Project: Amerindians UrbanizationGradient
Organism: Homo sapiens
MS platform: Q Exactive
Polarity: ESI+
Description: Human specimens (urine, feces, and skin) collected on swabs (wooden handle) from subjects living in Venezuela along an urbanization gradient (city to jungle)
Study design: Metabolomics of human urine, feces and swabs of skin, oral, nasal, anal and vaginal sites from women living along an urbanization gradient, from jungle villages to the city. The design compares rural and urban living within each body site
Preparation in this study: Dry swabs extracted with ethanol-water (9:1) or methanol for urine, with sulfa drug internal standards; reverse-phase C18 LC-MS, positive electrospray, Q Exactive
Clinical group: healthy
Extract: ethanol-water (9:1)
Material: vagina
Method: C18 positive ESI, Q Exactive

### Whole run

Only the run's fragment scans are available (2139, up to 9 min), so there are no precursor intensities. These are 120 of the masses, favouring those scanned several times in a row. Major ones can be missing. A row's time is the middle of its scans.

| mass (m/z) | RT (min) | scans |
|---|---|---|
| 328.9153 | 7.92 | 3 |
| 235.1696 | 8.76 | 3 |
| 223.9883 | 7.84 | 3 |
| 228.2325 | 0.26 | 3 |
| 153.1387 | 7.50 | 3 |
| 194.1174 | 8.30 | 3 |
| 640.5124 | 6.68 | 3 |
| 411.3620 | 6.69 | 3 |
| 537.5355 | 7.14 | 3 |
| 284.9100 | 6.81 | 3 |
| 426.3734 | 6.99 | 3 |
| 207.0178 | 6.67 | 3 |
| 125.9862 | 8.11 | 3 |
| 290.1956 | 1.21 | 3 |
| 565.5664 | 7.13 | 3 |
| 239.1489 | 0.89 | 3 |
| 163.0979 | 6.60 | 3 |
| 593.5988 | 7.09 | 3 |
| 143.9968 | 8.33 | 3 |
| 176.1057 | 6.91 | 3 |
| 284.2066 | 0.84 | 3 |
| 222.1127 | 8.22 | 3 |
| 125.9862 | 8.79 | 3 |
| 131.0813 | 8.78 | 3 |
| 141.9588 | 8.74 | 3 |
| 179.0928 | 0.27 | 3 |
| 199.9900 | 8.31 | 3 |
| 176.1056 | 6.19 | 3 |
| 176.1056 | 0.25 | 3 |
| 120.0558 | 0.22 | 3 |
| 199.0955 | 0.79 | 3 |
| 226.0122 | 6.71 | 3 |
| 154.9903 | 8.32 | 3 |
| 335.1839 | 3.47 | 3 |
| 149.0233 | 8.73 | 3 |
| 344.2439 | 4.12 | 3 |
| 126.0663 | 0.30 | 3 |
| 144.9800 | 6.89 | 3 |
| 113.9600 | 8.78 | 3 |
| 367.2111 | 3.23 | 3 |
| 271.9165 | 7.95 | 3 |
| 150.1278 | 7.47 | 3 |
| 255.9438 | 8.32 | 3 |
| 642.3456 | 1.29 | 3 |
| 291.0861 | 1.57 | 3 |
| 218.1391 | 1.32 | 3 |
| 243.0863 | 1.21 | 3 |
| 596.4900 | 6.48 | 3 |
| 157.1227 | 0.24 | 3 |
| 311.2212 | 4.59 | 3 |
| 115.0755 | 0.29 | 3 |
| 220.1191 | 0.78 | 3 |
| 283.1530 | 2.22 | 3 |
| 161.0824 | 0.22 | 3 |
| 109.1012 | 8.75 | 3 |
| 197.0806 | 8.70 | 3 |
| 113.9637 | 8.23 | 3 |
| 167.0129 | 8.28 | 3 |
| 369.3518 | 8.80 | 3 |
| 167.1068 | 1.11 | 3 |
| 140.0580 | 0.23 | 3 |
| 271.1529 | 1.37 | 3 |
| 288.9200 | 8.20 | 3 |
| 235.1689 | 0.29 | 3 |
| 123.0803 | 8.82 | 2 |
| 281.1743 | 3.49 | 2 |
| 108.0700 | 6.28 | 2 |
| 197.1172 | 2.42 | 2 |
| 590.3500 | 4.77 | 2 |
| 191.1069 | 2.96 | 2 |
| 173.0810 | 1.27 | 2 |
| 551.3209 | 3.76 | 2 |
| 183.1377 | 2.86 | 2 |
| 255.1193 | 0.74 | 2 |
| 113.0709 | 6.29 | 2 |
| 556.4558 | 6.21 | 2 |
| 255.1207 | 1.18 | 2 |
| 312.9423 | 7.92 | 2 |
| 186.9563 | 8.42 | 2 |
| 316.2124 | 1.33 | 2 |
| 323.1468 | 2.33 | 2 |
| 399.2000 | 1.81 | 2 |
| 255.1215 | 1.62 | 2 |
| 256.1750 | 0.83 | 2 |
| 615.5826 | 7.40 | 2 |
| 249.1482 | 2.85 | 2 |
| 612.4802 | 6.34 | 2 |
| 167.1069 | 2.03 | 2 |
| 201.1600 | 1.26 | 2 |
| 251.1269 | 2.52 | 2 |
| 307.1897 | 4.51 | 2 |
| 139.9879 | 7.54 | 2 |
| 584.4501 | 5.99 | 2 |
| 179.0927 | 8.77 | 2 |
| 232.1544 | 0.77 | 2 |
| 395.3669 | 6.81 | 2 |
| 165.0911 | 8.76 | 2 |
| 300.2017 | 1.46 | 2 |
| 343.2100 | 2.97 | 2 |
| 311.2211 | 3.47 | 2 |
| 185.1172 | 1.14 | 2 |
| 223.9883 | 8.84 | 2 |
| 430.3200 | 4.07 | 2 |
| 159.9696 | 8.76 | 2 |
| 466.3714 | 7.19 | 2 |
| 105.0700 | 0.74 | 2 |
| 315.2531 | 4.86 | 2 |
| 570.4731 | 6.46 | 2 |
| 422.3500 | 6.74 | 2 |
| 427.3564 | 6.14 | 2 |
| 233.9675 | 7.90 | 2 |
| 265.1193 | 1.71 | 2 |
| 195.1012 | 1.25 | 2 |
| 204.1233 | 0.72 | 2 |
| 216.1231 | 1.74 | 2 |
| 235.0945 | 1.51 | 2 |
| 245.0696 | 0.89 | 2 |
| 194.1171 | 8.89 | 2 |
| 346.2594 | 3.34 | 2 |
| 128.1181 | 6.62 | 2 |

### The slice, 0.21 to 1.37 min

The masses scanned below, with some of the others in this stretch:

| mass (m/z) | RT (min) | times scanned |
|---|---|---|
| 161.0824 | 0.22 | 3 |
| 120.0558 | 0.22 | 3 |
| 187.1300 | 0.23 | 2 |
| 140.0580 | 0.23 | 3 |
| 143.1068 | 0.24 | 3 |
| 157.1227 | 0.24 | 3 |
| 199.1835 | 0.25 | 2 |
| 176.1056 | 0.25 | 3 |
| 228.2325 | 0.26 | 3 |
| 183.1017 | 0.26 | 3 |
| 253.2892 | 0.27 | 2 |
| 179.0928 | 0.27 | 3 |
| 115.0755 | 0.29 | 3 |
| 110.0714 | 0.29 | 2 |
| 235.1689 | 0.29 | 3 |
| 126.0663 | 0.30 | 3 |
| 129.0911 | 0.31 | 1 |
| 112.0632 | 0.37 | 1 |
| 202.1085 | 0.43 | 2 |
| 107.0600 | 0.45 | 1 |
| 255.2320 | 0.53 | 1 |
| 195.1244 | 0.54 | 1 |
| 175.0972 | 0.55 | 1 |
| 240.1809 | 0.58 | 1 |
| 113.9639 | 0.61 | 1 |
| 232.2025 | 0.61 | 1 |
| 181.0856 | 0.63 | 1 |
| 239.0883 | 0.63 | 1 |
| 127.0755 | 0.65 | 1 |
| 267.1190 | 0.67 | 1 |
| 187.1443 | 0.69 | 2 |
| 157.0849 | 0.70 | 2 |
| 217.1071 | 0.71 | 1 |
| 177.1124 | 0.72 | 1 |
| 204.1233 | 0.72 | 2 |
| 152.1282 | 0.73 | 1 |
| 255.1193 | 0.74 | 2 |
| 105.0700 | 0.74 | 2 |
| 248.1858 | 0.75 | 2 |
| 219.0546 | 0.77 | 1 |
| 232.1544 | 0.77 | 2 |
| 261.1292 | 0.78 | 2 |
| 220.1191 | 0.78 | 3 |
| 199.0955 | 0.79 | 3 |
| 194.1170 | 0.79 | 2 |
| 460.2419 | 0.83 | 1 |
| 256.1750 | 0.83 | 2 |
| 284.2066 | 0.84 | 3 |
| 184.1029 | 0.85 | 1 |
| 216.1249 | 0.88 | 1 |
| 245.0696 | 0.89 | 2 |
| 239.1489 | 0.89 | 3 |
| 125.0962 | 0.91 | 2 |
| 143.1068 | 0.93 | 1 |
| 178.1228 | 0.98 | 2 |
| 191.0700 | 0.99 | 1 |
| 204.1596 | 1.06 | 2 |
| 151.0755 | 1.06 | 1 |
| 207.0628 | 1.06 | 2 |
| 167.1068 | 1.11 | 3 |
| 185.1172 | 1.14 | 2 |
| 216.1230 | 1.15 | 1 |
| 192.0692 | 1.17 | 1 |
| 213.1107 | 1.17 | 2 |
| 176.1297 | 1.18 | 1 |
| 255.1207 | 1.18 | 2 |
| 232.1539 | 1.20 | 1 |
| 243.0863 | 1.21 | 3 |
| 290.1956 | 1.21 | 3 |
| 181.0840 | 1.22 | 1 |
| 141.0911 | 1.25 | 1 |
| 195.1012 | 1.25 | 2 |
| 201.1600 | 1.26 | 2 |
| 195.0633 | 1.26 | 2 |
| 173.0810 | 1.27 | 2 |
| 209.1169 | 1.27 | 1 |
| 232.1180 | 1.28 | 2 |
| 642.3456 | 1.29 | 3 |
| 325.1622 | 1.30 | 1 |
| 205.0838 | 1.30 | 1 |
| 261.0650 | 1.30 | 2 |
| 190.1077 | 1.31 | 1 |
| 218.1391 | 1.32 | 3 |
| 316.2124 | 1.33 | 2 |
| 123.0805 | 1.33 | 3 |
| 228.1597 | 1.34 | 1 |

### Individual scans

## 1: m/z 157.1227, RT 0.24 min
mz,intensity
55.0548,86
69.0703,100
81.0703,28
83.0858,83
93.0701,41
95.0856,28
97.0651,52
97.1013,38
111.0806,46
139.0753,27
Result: Likely formula C9H16O2 ([M+H]+, ion C9H17O2+). Confidence 0.97.
Possible structures for C9H16O2 [M+H]+ (probability): Hept-trans-2-en-1-yl acetate, CCCCC=CCOC(C)=O 7%; hex-2-en-1-yl propanoate, CCCC=CCOC(=O)CC 6%; Delta-nonalactone, CCCCC1CCCC(=O)O1 4%; Allyl hexanoate, C=CCOC(=O)CCCCC 3%; none of these 80%
Annotated peaks: 55.0548 = C4H7+; 69.0703 = C5H9+; 81.0703 = C6H9+; 83.0858 = C6H11+; 93.0701 = C7H9+; 95.0856 = C7H11+; 97.0651 = C6H9O+; 97.1013 = C7H13+; 111.0806 = C7H11O+

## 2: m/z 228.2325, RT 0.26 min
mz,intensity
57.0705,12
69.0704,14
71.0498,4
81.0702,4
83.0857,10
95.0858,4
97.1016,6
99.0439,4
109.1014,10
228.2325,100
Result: The ion is C14H30NO+. Confidence 0.95.
Annotated peaks: 57.0705 = C4H9+; 69.0704 = C5H9+; 71.0498 = C4H7O+; 81.0702 = C6H9+; 83.0857 = C6H11+; 95.0858 = C7H11+; 97.1016 = C7H13+; 109.1014 = C8H13+; 228.2325 = C14H30NO+ precursor

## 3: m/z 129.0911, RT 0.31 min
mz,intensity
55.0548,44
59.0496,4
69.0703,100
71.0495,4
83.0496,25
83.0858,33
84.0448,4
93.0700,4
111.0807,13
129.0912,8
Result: Likely formula C7H12O2 ([M+H]+, ion C7H13O2+). Confidence 0.88.
Annotated peaks: 55.0548 = C4H7+; 59.0496 = C3H7O+; 69.0703 = C5H9+; 83.0496 = C5H7O+; 83.0858 = C6H11+; 111.0807 = C7H11O+; 129.0912 = C7H13O2+ precursor

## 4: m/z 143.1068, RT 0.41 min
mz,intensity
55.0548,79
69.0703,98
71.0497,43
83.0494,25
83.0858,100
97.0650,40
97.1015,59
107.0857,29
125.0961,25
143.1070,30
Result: Likely formula C8H14O2 ([M+H]+, ion C8H15O2+). Confidence 0.81.
Possible structures for C8H14O2 [M+H]+ (probability): CCCC1CCCC(=O)O1 10%; none of these 90%
Annotated peaks: 55.0548 = C4H7+; 69.0703 = C5H9+; 71.0497 = C4H7O+; 83.0494 = C5H7O+; 83.0858 = C6H11+; 97.0650 = C6H9O+; 97.1015 = C7H13+; 107.0857 = C8H11+; 143.1070 = C8H15O2+ precursor

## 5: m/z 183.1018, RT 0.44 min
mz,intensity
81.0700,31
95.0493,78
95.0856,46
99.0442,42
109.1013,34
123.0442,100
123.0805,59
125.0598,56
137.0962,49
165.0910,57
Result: The ion is C10H15O3+. Confidence 1.00.
Annotated peaks: 81.0700 = C6H9+; 95.0493 = C6H7O+; 95.0856 = C7H11+; 99.0442 = C5H7O2+; 109.1013 = C8H13+; 123.0442 = C7H7O2+; 125.0598 = C7H9O2+; 137.0962 = C9H13O+; 165.0910 = C10H13O2+

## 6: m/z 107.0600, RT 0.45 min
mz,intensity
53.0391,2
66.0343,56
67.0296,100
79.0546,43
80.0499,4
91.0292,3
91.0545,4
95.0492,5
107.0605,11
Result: The ion is C6H7N2+. Confidence 1.00.
Annotated peaks: 66.0343 = C4H4N+; 67.0296 = C3H3N2+; 80.0499 = C5H6N+; 107.0605 = C6H7N2+ precursor

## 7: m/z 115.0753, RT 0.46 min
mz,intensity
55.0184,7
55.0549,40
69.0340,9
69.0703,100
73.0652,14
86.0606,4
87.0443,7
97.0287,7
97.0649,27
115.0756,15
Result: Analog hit: Mevalolactone | CC1(O)CCOC(=O)C1 | [M+H]+ | delta -15.9949 | -O. That gives C6H10O2 ([M+H]+). Reads as one oxygen fewer (a deoxy form). The formula is firmer than the structure.
Annotated peaks: 55.0549 = C4H7+; 69.0340 = C4H5O+; 69.0703 = C5H9+; 73.0652 = C4H9O+; 87.0443 = C4H7O2+; 97.0649 = C6H9O+; 115.0756 = C6H11O2+ precursor

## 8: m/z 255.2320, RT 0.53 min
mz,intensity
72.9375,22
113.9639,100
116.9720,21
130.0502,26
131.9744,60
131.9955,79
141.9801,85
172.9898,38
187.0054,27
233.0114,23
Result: No confident match or formula.

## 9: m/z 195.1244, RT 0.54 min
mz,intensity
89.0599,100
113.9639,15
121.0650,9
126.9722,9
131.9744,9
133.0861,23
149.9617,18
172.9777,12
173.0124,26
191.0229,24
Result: Small ions: 89.0599 C4H9O2+.

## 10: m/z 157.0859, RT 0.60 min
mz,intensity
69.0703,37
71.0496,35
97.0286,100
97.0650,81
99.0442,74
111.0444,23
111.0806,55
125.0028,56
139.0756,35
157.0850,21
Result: Formula only (level 4): ion C8H13O3+; adduct uncertain.
Annotated peaks: 69.0703 = C5H9+; 71.0496 = C4H7O+; 97.0286 = C5H5O2+; 97.0650 = C6H9O+; 99.0442 = C5H7O2+; 111.0444 = C6H7O2+; 111.0806 = C7H11O+; 139.0756 = C8H11O2+; 157.0850 = C8H13O3+ precursor

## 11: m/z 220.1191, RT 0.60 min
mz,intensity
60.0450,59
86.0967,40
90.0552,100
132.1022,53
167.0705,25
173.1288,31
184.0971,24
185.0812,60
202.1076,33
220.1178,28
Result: The ion is C9H18NO5+. Confidence 0.99.
Annotated peaks: 60.0450 = C2H6NO+; 86.0967 = C5H12N+; 90.0552 = C3H8NO2+; 132.1022 = C6H14NO2+; 167.0705 = C9H11O3+; 184.0971 = C9H14NO3+; 185.0812 = C9H13O4+; 202.1076 = C9H16NO4+; 220.1178 = C9H18NO5+ precursor

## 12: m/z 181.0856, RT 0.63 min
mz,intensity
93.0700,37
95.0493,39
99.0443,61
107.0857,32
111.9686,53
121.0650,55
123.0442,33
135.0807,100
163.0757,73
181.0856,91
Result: Formula only (level 4): ion C10H13O3+; adduct uncertain.
Annotated peaks: 93.0700 = C7H9+; 95.0493 = C6H7O+; 99.0443 = C5H7O2+; 107.0857 = C8H11+; 121.0650 = C8H9O+; 123.0442 = C7H7O2+; 163.0757 = C10H11O2+; 181.0856 = C10H13O3+ precursor

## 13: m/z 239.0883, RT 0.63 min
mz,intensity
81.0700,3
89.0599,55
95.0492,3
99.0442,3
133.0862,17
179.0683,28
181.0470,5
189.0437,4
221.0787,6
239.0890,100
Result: Likely formula C10H16O5 ([M+Na]+, ion C10H16NaO5+). Confidence 0.92.
Annotated peaks: 81.0700 = C6H9+; 89.0599 = C4H9O2+; 95.0492 = C6H7O+; 99.0442 = C5H7O2+; 179.0683 = C8H12NaO3+; 181.0470 = C7H10NaO4+; 221.0787 = C10H14NaO4+; 239.0890 = C10H16NaO5+ precursor

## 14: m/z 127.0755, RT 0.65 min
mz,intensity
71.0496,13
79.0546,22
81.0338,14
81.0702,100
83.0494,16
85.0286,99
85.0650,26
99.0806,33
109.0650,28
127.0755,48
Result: The ion is C7H11O2+. Confidence 1.00.
Annotated peaks: 71.0496 = C4H7O+; 79.0546 = C6H7+; 81.0338 = C5H5O+; 81.0702 = C6H9+; 83.0494 = C5H7O+; 85.0286 = C4H5O2+; 85.0650 = C5H9O+; 99.0806 = C6H11O+; 109.0650 = C7H9O+; 127.0755 = C7H11O2+ precursor

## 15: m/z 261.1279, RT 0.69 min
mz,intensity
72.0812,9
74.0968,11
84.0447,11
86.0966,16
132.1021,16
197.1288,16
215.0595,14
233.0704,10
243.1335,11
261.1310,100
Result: Small ions: 86.0966 C5H12N+, 84.0447 C4H6NO+, 74.0968 C4H12N+, 72.0812 C4H10N+.

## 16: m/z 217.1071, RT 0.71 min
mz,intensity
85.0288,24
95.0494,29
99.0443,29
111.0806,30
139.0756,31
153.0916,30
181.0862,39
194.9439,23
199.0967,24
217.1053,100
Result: Comes out with scan 13, and the two masses fit one molecule, C10H16O5, as [M+Na]+ there and [M+H]+ here. Without that clue: Mass differences fit H2O to 199.0967, 2 H2O to 181.0862, CH2O2 + H2O to 153.0916. Small ions: 85.0288 C4H5O2+.

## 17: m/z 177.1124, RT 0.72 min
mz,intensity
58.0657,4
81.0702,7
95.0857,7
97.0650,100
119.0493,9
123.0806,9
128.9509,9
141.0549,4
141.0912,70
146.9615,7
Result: Likely formula C8H16O4 ([M+H]+, ion C8H17O4+). Confidence 0.96.
Possible structures for C8H16O4 [M+H]+ (probability): CC(O)C1(O)CCC(O)OC1C (in silico) 18%; 2,3-Dihydropyrenophorolic acid, CC(O)CCC(O)CCC(=O)O 4%; none of these 78%
Annotated peaks: 81.0702 = C6H9+; 95.0857 = C7H11+; 97.0650 = C6H9O+; 141.0912 = C8H13O2+

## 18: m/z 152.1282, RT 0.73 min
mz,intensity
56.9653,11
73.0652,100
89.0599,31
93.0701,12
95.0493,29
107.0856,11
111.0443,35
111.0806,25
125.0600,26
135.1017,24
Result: [M+NH4]+ of C6H14O3; best candidate, uncertain: 2-(2-Ethoxyethoxy)ethanol, CCOCCOCCO.

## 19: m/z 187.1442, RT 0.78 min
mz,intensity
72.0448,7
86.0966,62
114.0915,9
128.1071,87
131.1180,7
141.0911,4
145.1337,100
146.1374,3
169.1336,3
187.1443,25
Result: [M+H]+ of N-(5-acetamidopentyl)acetamide (C9H18N2O2); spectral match. CC(=O)NCCCCCNC(C)=O.
Annotated peaks: 72.0448 = C3H6NO+; 86.0966 = C5H12N+; 114.0915 = C6H12NO+ (piece *CCCCNC(C)=O); 128.1071 = C7H14NO+ (piece *CCCCCNC(C)=O); 131.1180 = C6H15N2O+; 145.1337 = C7H17N2O+; 169.1336 = C9H17N2O+; 187.1443 = C9H19N2O2+ precursor

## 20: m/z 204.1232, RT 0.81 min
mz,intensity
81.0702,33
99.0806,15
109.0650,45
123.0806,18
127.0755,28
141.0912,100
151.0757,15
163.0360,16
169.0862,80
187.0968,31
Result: Likely formula C9H14O4 ([M+NH4]+, ion C9H18NO4+). Confidence 0.98.
Annotated peaks: 81.0702 = C6H9+; 99.0806 = C6H11O+; 109.0650 = C7H9O+; 127.0755 = C7H11O2+; 141.0912 = C8H13O2+; 151.0757 = C9H11O2+; 169.0862 = C9H13O3+; 187.0968 = C9H15O4+

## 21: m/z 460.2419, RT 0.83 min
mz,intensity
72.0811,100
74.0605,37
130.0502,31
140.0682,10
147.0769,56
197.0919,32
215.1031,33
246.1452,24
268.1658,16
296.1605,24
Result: Small ions: 130.0502 C5H8NO3+, 74.0605 C3H8NO+, 72.0811 C4H10N+.

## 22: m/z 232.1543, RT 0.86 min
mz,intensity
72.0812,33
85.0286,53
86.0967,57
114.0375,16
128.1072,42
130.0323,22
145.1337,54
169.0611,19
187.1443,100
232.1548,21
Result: Lipid: CAR 4:0 (C11H21NO4, [M+H]+).
Annotated peaks: 72.0812 = C4H10N+; 85.0286 = C4H5O2+; 86.0967 = C5H12N+; 128.1072 = C7H14NO+; 232.1548 = C11H22NO4+ precursor

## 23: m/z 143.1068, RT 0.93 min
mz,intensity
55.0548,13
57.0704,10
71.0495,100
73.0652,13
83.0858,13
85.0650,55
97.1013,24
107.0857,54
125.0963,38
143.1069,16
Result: The ion is C8H15O2+. Confidence 1.00.
Annotated peaks: 55.0548 = C4H7+; 57.0704 = C4H9+; 71.0495 = C4H7O+; 73.0652 = C4H9O+; 83.0858 = C6H11+; 85.0650 = C5H9O+; 97.1013 = C7H13+; 107.0857 = C8H11+; 143.1069 = C8H15O2+ precursor

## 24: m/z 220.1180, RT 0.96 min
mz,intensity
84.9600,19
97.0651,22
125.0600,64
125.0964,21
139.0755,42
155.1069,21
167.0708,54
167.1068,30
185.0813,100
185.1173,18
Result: Likely formula C9H14O5 ([M+NH4]+, ion C9H18NO5+). Confidence 0.90.
Annotated peaks: 97.0651 = C6H9O+; 125.0600 = C7H9O2+; 139.0755 = C8H11O2+; 167.0708 = C9H11O3+; 185.0813 = C9H13O4+

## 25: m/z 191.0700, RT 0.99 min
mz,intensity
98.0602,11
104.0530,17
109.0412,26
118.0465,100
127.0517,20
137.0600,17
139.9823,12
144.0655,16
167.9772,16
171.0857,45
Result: Tentative composition C11H11O3+. A better scan would help confirm this. Much of the strong signal is not assigned to this ion.

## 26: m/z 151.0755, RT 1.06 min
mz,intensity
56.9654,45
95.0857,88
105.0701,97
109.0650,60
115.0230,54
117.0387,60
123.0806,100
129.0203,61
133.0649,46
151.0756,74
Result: The ion is C9H11O2+. Confidence 1.00.
Possible structures for C9H10O2 [M+H]+ (probability): 1-Phenylethyl formate, CC(OC=O)c1ccccc1 10%; bicyclo[4.1.0]hept-2-ene-1,2-dicarbaldehyde, O=CC1=CCCC2CC12C=O 4%; 3-oxatricyclo[5.2.1.02,6]dec-8-en-4-one, O=C1CC2C3C=CC(C3)C2O1 4%; none of these 82%
Annotated peaks: 95.0857 = C7H11+; 105.0701 = C8H9+; 109.0650 = C7H9O+; 133.0649 = C9H9O+; 151.0756 = C9H11O2+ precursor

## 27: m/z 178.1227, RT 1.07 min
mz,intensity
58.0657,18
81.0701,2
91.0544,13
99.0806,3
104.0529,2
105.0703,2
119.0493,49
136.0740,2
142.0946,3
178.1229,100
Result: The ion is C11H16NO+. Confidence 1.00.
Possible structures for C11H16NO [M]+ (probability): (3-formylphenyl)methyl-trimethylazanium, C[N+](C)(C)Cc1cccc(C=O)c1 30%; (2-formylphenyl)methyl-trimethylazanium, C[N+](C)(C)Cc1ccccc1C=O 27%; trimethyl(phenacyl)azanium, C[N+](C)(C)CC(=O)c1ccccc1 16%; (4-formylphenyl)methyl-trimethylazanium, C[N+](C)(C)Cc1ccc(C=O)cc1 4%; none of these 23%
Annotated peaks: 58.0657 = C3H8N+; 91.0544 = C7H7+; 99.0806 = C6H11O+; 119.0493 = C8H7O+; 178.1229 = C11H16NO+ precursor

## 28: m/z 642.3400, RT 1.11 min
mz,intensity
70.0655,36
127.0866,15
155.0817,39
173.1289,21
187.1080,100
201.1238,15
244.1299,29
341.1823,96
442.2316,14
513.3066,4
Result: Likely formula C28H47N7O10 ([M+H]+, ion C28H48N7O10+). Confidence 0.89. Class: Polypeptides.
Possible structures for C28H47N7O10 [M+H]+ (probability): CC(NC(=O)C1CCCN1C(=O)CNC(=O)C1CCCN1C(=O)C(NC(=O)C(NC(=O)C(N)C(C)O)C(C)C)C(C)O)C(=O)O (in silico) 14%; none of these 86%
Annotated peaks: 70.0655 = C4H8N+; 127.0866 = C6H11N2O+; 155.0817 = C7H11N2O2+; 173.1289 = C8H17N2O2+; 187.1080 = C8H15N2O3+; 201.1238 = C9H17N2O3+; 442.2316 = C19H32N5O7+

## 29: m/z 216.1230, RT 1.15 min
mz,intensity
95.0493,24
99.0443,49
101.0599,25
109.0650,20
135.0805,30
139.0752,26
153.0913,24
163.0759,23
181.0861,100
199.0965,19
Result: Likely formula C10H14O4 ([M+NH4]+, ion C10H18NO4+). Confidence 0.99.
Possible structures for C10H14O4 [M+NH4]+ (probability): 1-(2-methyl-5-oxooxolan-2-yl)pentane-1,4-dione, CC(=O)CCC(=O)C1(C)CCC(=O)O1 23%; CC1C2OC3(C)CC(=O)C1CC3(O)O2 3%; none of these 74%
Annotated peaks: 95.0493 = C6H7O+; 99.0443 = C5H7O2+; 101.0599 = C5H9O2+; 109.0650 = C7H9O+; 139.0752 = C8H11O2+; 153.0913 = C9H13O2+; 163.0759 = C10H11O2+; 181.0861 = C10H13O3+; 199.0965 = C10H15O4+

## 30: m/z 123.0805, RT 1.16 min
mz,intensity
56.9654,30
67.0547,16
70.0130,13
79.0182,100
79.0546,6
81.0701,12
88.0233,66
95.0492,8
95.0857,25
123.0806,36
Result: Likely formula C8H10O ([M+H]+, ion C8H11O+). Confidence 0.97.
Annotated peaks: 67.0547 = C5H7+; 79.0182 = C5H3O+; 79.0546 = C6H7+; 81.0701 = C6H9+; 95.0492 = C6H7O+; 95.0857 = C7H11+

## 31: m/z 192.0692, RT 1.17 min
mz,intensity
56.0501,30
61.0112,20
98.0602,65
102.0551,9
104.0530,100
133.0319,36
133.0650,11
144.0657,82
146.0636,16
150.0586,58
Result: N-acetyl-dl-methionine, C7H13NO3S, [M+H]+, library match (level 2). SMILES OC(C)=NC(CCSC)C(=O)O The isomer CCCC(=O)NC(CS)C(=O)O fits about as well.
Annotated peaks: 56.0501 = C3H6N+; 61.0112 = C2H5S+; 98.0602 = C5H8NO+; 102.0551 = C4H8NO2+; 104.0530 = C4H10NS+; 133.0319 = C5H9O2S+; 144.0657 = C6H10NO3+; 146.0636 = C6H12NOS+; 150.0586 = C5H12NO2S+

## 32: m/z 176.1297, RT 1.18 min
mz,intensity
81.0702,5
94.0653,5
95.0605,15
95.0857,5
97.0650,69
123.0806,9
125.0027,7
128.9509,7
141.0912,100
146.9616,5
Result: Likely formula C8H14O3 ([M+NH4]+, ion C8H18NO3+). Confidence 0.96.
Possible structures for C8H14O3 [M+NH4]+ (probability): 5-ethyl-5-[(1R)-1-hydroxyethyl]oxolan-2-one, CCC1(C(C)O)CCC(=O)O1 5%; 4-ethyl-5-oxohexanoic acid, CCC(CCC(=O)O)C(C)=O 5%; 6-(1-hydroxyethyl)-5-methyloxan-2-one, CC(O)C1OC(=O)CCC1C 4%; none of these 86%
Annotated peaks: 81.0702 = C6H9+; 95.0857 = C7H11+; 97.0650 = C6H9O+; 141.0912 = C8H13O2+

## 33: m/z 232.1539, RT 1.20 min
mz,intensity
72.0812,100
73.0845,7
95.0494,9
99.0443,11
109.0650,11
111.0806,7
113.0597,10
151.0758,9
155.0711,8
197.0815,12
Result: The ion is C11H22NO4+. Confidence 0.90.
Annotated peaks: 95.0494 = C6H7O+; 99.0443 = C5H7O2+; 109.0650 = C7H9O+; 111.0806 = C7H11O+; 113.0597 = C6H9O2+; 151.0758 = C9H11O2+; 155.0711 = C8H11O3+

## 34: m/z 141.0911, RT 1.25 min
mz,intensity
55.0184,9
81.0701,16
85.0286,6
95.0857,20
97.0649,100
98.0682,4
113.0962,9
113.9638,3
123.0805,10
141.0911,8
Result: The ion is C8H13O2+. Confidence 1.00.
Annotated peaks: 55.0184 = C3H3O+; 81.0701 = C6H9+; 85.0286 = C4H5O2+; 95.0857 = C7H11+; 97.0649 = C6H9O+; 113.0962 = C7H13O+; 141.0911 = C8H13O2+ precursor

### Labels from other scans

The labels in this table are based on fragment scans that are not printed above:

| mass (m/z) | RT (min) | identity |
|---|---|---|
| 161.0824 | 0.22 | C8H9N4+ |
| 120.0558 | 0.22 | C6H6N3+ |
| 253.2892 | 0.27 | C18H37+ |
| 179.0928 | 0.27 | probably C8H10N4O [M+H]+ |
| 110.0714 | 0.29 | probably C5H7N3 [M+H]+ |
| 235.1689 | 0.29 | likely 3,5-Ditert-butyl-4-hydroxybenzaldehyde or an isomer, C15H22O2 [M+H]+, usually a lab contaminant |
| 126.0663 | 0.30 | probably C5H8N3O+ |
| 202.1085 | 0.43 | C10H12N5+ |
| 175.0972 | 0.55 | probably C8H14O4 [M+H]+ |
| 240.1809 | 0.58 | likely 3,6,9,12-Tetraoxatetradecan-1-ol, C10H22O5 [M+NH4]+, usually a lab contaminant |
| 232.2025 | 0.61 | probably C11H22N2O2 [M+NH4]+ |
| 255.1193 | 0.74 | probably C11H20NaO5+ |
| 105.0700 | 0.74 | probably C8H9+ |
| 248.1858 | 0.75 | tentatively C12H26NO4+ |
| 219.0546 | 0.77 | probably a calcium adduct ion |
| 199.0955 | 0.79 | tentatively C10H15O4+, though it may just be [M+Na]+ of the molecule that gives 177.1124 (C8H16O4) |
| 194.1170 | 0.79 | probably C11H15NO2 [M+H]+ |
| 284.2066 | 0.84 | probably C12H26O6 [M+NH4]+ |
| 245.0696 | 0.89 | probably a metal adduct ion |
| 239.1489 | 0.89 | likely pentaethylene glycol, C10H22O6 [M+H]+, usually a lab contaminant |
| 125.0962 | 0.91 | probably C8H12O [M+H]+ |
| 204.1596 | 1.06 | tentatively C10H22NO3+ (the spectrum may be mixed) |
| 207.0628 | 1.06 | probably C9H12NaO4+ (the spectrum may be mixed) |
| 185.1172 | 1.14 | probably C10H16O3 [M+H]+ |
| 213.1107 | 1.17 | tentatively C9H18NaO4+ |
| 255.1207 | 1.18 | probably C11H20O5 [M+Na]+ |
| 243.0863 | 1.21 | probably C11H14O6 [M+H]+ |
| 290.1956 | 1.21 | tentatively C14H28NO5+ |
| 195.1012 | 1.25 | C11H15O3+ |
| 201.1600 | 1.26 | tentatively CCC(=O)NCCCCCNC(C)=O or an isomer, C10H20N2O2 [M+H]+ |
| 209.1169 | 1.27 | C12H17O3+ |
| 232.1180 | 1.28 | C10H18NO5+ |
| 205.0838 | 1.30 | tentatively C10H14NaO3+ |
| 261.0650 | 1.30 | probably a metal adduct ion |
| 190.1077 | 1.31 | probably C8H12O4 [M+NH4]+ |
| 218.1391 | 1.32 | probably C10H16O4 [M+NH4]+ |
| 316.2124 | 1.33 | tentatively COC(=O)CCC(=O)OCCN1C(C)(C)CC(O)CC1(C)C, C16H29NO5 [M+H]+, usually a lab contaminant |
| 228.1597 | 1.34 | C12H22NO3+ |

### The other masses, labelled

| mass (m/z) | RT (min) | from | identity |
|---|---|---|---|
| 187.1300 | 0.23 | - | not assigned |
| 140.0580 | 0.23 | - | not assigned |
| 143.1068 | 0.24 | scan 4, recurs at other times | probably C8H14O2 [M+H]+ (perhaps background, or a peak's tail) |
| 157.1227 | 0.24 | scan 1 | probably C9H16O2 [M+H]+ |
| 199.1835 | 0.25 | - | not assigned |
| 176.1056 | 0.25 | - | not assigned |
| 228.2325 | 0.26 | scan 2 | C14H30NO+ |
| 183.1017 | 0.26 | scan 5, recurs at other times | C10H15O3+ (perhaps background, or a peak's tail) |
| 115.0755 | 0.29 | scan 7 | probably C6H10O2 [M+H]+ |
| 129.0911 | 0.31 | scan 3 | probably C7H12O2 [M+H]+ |
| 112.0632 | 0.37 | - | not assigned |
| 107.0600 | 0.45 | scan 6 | C6H7N2+ |
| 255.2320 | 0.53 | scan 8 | not assigned |
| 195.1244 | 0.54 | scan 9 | not assigned |
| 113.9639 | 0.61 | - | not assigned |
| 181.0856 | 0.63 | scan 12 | C10H13O3+ |
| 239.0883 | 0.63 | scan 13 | probably C10H16O5 [M+Na]+ |
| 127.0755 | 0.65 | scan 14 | C7H11O2+ |
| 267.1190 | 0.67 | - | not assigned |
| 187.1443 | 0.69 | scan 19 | putatively N-(5-acetamidopentyl)acetamide, C9H18N2O2 [M+H]+ |
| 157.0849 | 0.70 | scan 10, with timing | C8H13O3+, though it may just be [M+Na]+ of the molecule that gives 152.1282 (tentatively 2-(2-Ethoxyethoxy)ethanol), usually a lab contaminant |
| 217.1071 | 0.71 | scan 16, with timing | probably [M+H]+ of the molecule that gives 239.0883 (C10H16O5) |
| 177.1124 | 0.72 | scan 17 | probably C8H16O4 [M+H]+ |
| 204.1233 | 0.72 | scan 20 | probably C9H14O4 [M+NH4]+ |
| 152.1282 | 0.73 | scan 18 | tentatively 2-(2-Ethoxyethoxy)ethanol, C6H14O3 [M+NH4]+, usually a lab contaminant |
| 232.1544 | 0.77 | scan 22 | CAR 4:0, C11H21NO4 [M+H]+ |
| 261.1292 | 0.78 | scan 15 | not assigned |
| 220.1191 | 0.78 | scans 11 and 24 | probably C9H14O5 [M+NH4]+ |
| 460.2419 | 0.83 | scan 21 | not assigned |
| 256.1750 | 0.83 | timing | probably [M+NH4]+ of the molecule that gives 239.1489 (likely pentaethylene glycol), usually a lab contaminant |
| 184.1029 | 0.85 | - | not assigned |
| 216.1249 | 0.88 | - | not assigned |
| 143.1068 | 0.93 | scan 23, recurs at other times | C8H15O2+ (perhaps background, or a peak's tail) |
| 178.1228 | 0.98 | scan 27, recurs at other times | C11H16NO+ (perhaps background, or a peak's tail) |
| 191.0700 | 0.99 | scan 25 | tentatively C11H11O3+ (the spectrum may be mixed) |
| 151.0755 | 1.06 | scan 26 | C9H11O2+ |
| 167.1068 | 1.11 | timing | probably [M+H-H2O]+ of the molecule that gives 185.1172 (C10H16O3) |
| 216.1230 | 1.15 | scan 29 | probably C10H14O4 [M+NH4]+ |
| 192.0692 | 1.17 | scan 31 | putatively N-acetyl-dl-methionine or an isomer, C7H13NO3S [M+H]+ |
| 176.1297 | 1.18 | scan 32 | probably C8H14O3 [M+NH4]+ |
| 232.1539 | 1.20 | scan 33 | C11H22NO4+ |
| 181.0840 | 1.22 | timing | probably [M+Na]+ of the molecule that gives 176.1297 (C8H14O3) |
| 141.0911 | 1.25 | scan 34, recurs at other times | C8H13O2+ (perhaps background, or a peak's tail) |
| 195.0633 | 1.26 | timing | probably [M+Na]+ of the molecule that gives 190.1077 (C8H12O4) |
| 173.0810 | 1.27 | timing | probably [M+H]+ of the molecule that gives 190.1077 (C8H12O4) |
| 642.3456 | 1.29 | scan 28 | probably C28H47N7O10 [M+H]+ |
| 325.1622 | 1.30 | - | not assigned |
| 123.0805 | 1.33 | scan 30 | probably C8H10O [M+H]+ |

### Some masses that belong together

- At 0.63 min, 2 masses probably come from one molecule, C10H16O5: 239.0883 [M+Na]+ and 217.1071 [M+H]+.
- At 0.89 min, 2 masses probably come from one molecule, likely pentaethylene glycol (C10H22O6), usually a lab contaminant: 239.1489 [M+H]+ and 256.1750 [M+NH4]+.
- At 1.14 min, 2 masses probably come from one molecule, C10H16O3: 185.1172 [M+H]+ and 167.1068 [M+H-H2O]+.
- At 1.18 min, 2 masses probably come from one molecule, C8H14O3: 176.1297 [M+NH4]+ and 181.0840 [M+Na]+.
- At 1.31 min, 3 masses probably come from one molecule, C8H12O4: 190.1077 [M+NH4]+, 173.0810 [M+H]+ and 195.0633 [M+Na]+.